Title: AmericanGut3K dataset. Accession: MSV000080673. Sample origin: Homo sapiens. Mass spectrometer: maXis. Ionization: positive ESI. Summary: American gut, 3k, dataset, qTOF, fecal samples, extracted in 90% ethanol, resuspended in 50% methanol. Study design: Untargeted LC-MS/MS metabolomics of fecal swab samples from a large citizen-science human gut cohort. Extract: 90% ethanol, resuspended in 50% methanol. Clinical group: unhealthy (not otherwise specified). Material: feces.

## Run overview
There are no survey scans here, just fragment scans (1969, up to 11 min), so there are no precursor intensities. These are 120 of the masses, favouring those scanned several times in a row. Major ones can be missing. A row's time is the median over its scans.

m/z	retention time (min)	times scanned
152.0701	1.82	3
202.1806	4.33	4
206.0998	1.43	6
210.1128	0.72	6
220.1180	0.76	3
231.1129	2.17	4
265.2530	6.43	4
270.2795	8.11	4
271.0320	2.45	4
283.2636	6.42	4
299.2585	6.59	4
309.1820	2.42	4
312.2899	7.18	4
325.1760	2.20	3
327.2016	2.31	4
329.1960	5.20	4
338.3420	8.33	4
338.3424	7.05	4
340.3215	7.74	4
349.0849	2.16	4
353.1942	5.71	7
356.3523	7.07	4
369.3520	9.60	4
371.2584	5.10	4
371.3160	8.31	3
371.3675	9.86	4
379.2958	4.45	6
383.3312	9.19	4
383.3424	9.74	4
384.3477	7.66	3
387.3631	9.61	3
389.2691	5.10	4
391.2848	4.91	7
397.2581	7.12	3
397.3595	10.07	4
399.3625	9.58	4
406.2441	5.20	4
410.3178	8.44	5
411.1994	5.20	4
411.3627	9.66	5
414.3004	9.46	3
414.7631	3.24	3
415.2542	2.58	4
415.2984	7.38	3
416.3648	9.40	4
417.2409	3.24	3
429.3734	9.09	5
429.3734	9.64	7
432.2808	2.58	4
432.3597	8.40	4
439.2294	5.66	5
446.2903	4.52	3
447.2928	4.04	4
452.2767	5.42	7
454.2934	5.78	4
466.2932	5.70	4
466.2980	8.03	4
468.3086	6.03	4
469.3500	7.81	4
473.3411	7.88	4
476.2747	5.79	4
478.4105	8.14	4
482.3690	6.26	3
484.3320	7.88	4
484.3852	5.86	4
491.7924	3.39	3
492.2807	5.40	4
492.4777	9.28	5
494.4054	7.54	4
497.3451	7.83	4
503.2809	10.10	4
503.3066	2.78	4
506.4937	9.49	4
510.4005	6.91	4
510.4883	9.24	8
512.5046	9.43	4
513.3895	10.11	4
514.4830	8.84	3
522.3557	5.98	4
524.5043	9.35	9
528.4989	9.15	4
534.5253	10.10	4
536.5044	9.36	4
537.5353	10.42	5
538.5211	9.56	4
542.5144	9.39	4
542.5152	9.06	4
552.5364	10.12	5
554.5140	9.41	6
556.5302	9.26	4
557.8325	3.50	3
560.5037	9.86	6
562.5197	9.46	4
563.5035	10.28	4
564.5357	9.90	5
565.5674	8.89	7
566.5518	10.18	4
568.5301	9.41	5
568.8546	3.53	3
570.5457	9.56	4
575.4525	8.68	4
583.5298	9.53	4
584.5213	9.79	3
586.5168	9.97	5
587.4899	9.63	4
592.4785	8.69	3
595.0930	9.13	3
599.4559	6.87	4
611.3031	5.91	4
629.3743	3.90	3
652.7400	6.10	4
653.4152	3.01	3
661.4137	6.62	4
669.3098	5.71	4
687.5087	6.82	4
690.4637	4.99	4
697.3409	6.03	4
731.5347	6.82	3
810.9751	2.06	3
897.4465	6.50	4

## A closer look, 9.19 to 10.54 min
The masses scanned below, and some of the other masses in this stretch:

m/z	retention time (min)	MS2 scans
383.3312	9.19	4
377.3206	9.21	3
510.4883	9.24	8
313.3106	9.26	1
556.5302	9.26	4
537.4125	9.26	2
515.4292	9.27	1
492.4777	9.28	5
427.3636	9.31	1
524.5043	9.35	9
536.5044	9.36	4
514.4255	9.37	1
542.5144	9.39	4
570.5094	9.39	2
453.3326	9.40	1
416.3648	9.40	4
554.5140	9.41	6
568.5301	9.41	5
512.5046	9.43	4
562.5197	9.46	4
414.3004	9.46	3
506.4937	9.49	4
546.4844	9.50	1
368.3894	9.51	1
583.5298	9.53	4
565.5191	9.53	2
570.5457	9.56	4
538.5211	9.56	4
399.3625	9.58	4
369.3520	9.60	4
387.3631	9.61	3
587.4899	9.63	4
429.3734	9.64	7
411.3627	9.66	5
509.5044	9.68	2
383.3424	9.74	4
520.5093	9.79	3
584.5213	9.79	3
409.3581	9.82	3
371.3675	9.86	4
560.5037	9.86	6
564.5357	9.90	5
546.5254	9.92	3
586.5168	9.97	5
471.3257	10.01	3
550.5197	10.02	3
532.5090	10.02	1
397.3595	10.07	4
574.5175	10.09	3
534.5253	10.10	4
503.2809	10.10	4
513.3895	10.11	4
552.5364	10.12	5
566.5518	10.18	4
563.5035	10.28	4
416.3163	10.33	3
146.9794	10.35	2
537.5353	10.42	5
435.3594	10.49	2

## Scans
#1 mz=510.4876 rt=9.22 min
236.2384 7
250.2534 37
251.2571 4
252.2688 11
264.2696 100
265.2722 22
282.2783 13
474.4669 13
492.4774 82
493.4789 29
[M+H]+ of Cer 32:1;O2, C32H63NO3 (rule-based lipid annotation). Only the total of carbons and double bonds is known.
Peak formulas, by exact mass:
- 236.2384 C16H30N+
- 250.2534 C17H32N+
- 252.2688 C17H34N+
- 264.2696 C18H34N+
- 474.4669 C32H60NO+ loss of 2 H2O
- 492.4774 C32H62NO2+ loss of H2O

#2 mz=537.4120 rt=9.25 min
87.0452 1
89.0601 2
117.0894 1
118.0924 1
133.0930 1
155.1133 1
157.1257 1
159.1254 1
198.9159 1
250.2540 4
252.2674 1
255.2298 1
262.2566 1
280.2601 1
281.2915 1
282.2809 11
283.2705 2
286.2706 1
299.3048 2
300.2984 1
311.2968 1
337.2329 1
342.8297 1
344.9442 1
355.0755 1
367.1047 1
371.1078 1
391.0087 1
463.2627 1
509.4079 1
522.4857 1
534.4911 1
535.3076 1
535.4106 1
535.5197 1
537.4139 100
Ion formula probably C30H58NaO6+. Another ion of the same compound would help confirm this.

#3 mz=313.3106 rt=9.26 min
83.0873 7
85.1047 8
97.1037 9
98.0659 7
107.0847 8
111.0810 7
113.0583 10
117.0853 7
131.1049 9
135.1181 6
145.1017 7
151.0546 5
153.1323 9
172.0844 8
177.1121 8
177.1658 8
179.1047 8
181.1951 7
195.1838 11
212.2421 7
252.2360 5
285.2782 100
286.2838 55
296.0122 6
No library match. No formula scored well. Fragments with one fitting formula: 111.0810 C7H11O+.

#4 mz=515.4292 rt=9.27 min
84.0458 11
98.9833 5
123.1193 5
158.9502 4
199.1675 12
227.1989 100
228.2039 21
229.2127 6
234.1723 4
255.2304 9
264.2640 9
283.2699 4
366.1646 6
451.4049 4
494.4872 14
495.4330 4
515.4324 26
Ion formula probably C30H59O6+. A better scan would help confirm this.

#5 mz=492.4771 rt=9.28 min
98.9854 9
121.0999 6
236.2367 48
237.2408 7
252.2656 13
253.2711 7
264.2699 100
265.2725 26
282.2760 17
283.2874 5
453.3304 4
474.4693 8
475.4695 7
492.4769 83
Comes out with scan 1, and together they fit one molecule, C32H63NO3, as [M+H]+ there and [M+H-H2O]+ here. The ion is then C32H62NO2+.

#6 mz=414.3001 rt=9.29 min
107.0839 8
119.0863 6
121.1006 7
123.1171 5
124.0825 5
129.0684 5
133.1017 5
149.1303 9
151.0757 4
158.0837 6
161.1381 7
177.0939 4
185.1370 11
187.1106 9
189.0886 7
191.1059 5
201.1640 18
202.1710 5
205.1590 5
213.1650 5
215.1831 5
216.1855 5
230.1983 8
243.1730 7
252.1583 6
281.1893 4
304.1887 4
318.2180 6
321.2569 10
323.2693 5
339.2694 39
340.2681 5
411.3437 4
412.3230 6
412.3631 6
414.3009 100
Composition C26H40NO3+; not identified further.

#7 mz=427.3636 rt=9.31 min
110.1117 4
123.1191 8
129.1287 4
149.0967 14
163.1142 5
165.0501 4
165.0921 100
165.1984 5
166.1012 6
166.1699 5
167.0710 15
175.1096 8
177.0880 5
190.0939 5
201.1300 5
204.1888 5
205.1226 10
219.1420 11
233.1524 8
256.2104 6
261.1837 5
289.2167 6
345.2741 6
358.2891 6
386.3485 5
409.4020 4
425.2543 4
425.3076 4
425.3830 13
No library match. No formula scored well. Fragments with one fitting formula: 167.0710 C9H11O3+, 149.0967 C10H13O+.

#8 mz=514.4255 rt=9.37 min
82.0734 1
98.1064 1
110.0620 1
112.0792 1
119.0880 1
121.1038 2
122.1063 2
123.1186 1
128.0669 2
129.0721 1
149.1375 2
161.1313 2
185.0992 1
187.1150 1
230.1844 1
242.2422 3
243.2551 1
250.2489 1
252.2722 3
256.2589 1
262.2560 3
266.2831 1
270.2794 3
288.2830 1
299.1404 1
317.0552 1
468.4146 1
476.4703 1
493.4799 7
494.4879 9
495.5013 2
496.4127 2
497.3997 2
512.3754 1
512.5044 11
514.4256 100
Ion formula probably C33H56NO3+.

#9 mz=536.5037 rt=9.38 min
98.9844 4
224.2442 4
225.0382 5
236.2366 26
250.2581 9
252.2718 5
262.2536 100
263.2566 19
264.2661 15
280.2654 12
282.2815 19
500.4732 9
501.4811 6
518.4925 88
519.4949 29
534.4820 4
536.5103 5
C34H66NO3+; most likely C34H65NO3 as [M+H]+. No structure assigned. A better scan would help confirm this. (p = 0.81).
Peak formulas, by exact mass:
- 236.2366 C16H30N+
- 262.2536 C18H32N+
- 518.4925 C34H64NO2+ loss of H2O
- 536.5103 precursor

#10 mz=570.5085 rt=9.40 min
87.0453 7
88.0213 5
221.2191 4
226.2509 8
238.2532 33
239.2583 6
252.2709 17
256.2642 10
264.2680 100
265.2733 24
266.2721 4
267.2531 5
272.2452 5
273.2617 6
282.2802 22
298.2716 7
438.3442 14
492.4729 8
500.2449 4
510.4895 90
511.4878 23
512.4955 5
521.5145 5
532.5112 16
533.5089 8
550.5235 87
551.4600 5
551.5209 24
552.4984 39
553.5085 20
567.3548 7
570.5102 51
C34H68NO5+; most likely C34H67NO5 as [M+H]+. No structure assigned. (p = 0.89).
Peak formulas, by exact mass:
- 238.2532 C16H32N+
- 256.2642 C16H34NO+
- 264.2680 C18H34N+
- 282.2802 C18H36NO+
- 510.4895 C32H64NO3+ loss of C2H4O2
- 552.4984 C34H66NO4+ loss of H2O
- 570.5102 precursor

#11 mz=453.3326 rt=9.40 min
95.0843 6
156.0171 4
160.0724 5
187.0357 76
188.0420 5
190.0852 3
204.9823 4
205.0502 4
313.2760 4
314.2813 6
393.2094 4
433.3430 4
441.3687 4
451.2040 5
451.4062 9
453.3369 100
Ion formula probably C23H50O6P+. A better scan would help confirm this.

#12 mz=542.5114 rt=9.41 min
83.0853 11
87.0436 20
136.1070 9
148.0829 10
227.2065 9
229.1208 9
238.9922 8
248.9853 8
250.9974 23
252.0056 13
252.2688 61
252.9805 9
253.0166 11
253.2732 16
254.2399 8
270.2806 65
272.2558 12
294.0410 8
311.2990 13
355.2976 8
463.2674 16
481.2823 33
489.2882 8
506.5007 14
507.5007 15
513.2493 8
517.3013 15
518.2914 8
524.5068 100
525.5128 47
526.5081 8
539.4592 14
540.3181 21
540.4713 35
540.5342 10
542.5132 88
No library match. No formula scored well. Fragments with one fitting formula: 87.0436 C4H7O2+, 83.0853 C6H11+.

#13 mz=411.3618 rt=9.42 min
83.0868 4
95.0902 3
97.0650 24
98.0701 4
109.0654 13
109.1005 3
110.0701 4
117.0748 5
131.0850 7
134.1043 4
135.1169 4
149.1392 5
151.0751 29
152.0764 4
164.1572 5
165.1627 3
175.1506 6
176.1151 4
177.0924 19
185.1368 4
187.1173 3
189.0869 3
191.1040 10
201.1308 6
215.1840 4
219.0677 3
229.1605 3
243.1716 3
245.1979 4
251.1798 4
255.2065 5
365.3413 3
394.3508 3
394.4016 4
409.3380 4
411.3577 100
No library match. No formula scored well. Fragments with one fitting formula: 135.1169 C10H15+, 109.0654 C7H9O+, 97.0650 C6H9O+.

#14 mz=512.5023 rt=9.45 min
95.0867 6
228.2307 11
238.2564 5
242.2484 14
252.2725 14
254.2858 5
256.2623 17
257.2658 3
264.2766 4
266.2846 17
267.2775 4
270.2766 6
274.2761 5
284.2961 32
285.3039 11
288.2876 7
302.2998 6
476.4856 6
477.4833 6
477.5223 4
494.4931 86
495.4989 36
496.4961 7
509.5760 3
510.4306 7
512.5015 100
A weak lead: Cer 32:0;O2, C32H65NO3, [M+H]+. A better scan would help confirm this. (p = 0.69).
Peak formulas, by exact mass:
- 242.2484 C15H32NO+
- 266.2846 C18H36N+
- 494.4931 C32H64NO2+ loss of H2O
- 512.5015 precursor

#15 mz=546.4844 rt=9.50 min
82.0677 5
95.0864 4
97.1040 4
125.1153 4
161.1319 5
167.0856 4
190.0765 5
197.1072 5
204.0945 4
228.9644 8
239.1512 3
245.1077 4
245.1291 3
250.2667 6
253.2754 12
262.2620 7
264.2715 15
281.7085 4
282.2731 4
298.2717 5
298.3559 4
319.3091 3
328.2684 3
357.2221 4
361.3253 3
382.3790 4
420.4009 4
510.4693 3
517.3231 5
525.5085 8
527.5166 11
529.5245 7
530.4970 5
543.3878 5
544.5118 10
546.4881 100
Ion formula probably C33H65NNaO3+. Another ion of the same compound would help confirm this.

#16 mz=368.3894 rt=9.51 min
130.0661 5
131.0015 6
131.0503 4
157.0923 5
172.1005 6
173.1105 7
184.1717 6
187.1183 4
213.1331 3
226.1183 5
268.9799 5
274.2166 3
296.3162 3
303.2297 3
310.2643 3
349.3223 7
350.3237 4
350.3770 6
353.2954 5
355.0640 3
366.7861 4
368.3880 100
Ion formula probably C24H50NO+. A better scan would help confirm this.

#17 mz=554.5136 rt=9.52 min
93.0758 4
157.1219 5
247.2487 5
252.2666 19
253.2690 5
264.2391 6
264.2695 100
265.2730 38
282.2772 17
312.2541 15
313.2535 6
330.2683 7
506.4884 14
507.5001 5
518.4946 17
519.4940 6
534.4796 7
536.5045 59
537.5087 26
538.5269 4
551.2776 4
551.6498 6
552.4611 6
Likely the lipid Cer 34:1;O3 (C34H67NO4, [M+H]+). A better scan would help confirm this. (p = 0.70).
Peak formulas, by exact mass:
- 157.1219 C9H17O2+
- 264.2695 C18H34N+
- 312.2541 C18H34NO3+
- 518.4946 C34H64NO2+ loss of 2 H2O
- 536.5045 C34H66NO3+ loss of H2O

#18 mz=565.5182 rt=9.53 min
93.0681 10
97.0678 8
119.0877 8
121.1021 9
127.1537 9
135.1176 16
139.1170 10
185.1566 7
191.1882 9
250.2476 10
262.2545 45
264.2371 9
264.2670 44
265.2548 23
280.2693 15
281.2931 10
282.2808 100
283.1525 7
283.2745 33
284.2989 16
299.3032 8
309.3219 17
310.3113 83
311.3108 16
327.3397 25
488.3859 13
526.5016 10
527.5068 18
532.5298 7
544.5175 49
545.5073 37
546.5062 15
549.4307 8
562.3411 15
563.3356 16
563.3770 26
Composition C36H69O4+; not identified further. A better scan would help confirm this. Much of the strong signal is not assigned to this ion.

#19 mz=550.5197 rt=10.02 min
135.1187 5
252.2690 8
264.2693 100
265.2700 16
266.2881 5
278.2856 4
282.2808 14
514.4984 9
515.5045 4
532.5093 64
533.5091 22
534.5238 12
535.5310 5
[M+H]+ of Cer 18:1;O2/17:1, C35H67NO3 (rule-based lipid annotation). Double-bond positions are not determined.
Peak formulas, by exact mass:
- 252.2690 C17H34N+
- 264.2693 C18H34N+
- 514.4984 C35H64NO+ loss of 2 H2O
- 532.5093 C35H66NO2+ loss of H2O

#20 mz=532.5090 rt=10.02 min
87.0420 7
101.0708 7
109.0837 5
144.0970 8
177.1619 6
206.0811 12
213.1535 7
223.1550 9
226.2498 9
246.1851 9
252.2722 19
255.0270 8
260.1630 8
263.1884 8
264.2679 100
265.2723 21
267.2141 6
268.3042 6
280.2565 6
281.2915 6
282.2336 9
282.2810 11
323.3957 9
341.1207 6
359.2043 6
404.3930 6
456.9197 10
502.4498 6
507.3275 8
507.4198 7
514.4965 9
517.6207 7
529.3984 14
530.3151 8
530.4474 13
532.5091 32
Comes out with scan 19, and the two masses fit one molecule, C35H67NO3, as [M+H]+ there and [M+H-H2O]+ here. The ion is then C35H66NO2+.

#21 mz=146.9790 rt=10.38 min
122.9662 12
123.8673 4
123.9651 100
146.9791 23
Likely inorganic or metal-containing ion. (p = 0.80)

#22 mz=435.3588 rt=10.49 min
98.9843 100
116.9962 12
C24H52O4P+; most likely C24H51O4P as [M+H]+. No structure assigned. A better scan would help confirm this. (p = 0.73).
Candidates for C24H51O4P [M+H]+, with the chance of each:
- Tris(2-ethylhexyl)phosphate, CCCCC(CC)COP(=O)(OCC(CC)CCCC)OCC(CC)CCCC (0.39)
- didodecyl hydrogen phosphate, CCCCCCCCCCCCOP(=O)(O)OCCCCCCCCCCCC (0.04)
- trioctyl phosphate, CCCCCCCCOP(=O)(OCCCCCCCC)OCCCCCCCC (0.04)
- bis(6-methylheptyl) octyl phosphate, CCCCCCCCOP(=O)(OCCCCCC(C)C)OCCCCCC(C)C (0.03)
- none of these (0.50)
Peak formulas, by exact mass:
- 98.9843 H4O4P+

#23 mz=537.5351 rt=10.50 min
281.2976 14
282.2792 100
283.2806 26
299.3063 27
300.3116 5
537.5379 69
C34H69N2O2+; most likely C34H68N2O2 as [M+H]+. No structure assigned. A better scan would help confirm this. (p = 0.93).
Candidates for C34H68N2O2 [M+H]+, with the chance of each:
- N-[2-(hexadecanoylamino)ethyl]hexadecanamide, CCCCCCCCCCCCCCCC(=O)NCCNC(=O)CCCCCCCCCCCCCCC (0.45)
- none of these (0.55)
Peak formulas, by exact mass:
- 282.2792 C18H36NO+
- 299.3063 C18H39N2O+
- 537.5379 precursor

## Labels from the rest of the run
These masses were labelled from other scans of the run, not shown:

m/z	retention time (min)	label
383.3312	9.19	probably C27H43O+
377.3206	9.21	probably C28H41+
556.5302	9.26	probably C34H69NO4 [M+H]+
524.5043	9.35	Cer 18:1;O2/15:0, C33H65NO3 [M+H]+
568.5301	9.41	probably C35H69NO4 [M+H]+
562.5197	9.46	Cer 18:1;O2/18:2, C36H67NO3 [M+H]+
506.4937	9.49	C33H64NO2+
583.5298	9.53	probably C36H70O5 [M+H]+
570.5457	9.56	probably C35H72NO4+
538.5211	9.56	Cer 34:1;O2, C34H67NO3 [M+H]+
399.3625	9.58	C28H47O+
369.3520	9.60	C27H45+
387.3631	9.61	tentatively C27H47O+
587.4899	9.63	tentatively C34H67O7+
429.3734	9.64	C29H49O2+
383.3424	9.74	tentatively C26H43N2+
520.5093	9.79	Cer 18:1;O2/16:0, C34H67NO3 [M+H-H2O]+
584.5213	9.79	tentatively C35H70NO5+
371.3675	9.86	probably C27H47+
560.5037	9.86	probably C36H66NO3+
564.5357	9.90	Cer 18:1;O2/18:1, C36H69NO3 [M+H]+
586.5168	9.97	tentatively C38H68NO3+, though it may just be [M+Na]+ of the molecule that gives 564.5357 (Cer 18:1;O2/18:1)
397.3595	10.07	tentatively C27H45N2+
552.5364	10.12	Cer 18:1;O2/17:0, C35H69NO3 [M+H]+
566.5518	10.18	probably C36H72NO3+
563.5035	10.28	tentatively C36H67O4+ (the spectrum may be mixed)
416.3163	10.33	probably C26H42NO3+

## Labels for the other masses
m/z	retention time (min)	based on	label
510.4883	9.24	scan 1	Cer 32:1;O2, C32H63NO3 [M+H]+
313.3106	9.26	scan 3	unknown
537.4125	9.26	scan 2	tentatively C30H58NaO6+
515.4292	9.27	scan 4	tentatively C30H59O6+
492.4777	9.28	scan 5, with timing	probably [M+H-H2O]+ of the molecule that gives 510.4883 (Cer 32:1;O2)
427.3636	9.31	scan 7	unknown
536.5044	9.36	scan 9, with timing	probably [M+H-H2O]+ of the molecule that gives 554.5140 (likely Cer 34:1;O3)
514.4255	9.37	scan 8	tentatively C33H56NO3+
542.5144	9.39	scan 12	unknown
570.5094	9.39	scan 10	probably C34H67NO5 [M+H]+
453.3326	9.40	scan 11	tentatively C23H50O6P+
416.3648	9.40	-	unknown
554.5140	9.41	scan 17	likely Cer 34:1;O3, C34H67NO4 [M+H]+
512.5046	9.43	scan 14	tentatively Cer 32:0;O2, C32H65NO3 [M+H]+
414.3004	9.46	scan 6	probably C26H40NO3+
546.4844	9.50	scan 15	tentatively C33H65NNaO3+
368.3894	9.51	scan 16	tentatively C24H50NO+
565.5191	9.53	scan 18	probably C36H69O4+ (the spectrum may be mixed)
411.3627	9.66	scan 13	unknown
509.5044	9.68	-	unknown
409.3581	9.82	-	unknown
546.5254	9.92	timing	probably [M+H-H2O]+ of the molecule that gives 564.5357 (Cer 18:1;O2/18:1)
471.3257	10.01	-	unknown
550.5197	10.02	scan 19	Cer 18:1;O2/17:1, C35H67NO3 [M+H]+
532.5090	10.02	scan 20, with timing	probably [M+H-H2O]+ of the molecule that gives 550.5197 (Cer 18:1;O2/17:1)
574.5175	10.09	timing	probably [M+Na]+ of the molecule that gives 552.5364 (Cer 18:1;O2/17:0)
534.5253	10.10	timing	probably [M+H-H2O]+ of the molecule that gives 552.5364 (Cer 18:1;O2/17:0)
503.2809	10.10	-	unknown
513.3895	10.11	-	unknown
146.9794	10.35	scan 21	probably an inorganic or metal-containing ion
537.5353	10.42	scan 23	probably C34H68N2O2 [M+H]+
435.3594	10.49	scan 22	probably C24H51O4P [M+H]+

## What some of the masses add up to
- At 9.24 min, 2 masses probably come from one molecule, Cer 32:1;O2 (C32H63NO3): 510.4883 [M+H]+ and 492.4777 [M+H-H2O]+.
- At 9.41 min, 2 masses probably come from one molecule, likely Cer 34:1;O3 (C34H67NO4): 554.5140 [M+H]+ and 536.5044 [M+H-H2O]+.
- At 9.90 min, 2 masses probably come from one molecule, Cer 18:1;O2/18:1 (C36H69NO3): 564.5357 [M+H]+ and 546.5254 [M+H-H2O]+.
- At 10.02 min, 2 masses probably come from one molecule, Cer 18:1;O2/17:1 (C35H67NO3): 550.5197 [M+H]+ and 532.5090 [M+H-H2O]+.
- At 10.12 min, 3 masses probably come from one molecule, Cer 18:1;O2/17:0 (C35H69NO3): 552.5364 [M+H]+, 574.5175 [M+Na]+ and 534.5253 [M+H-H2O]+.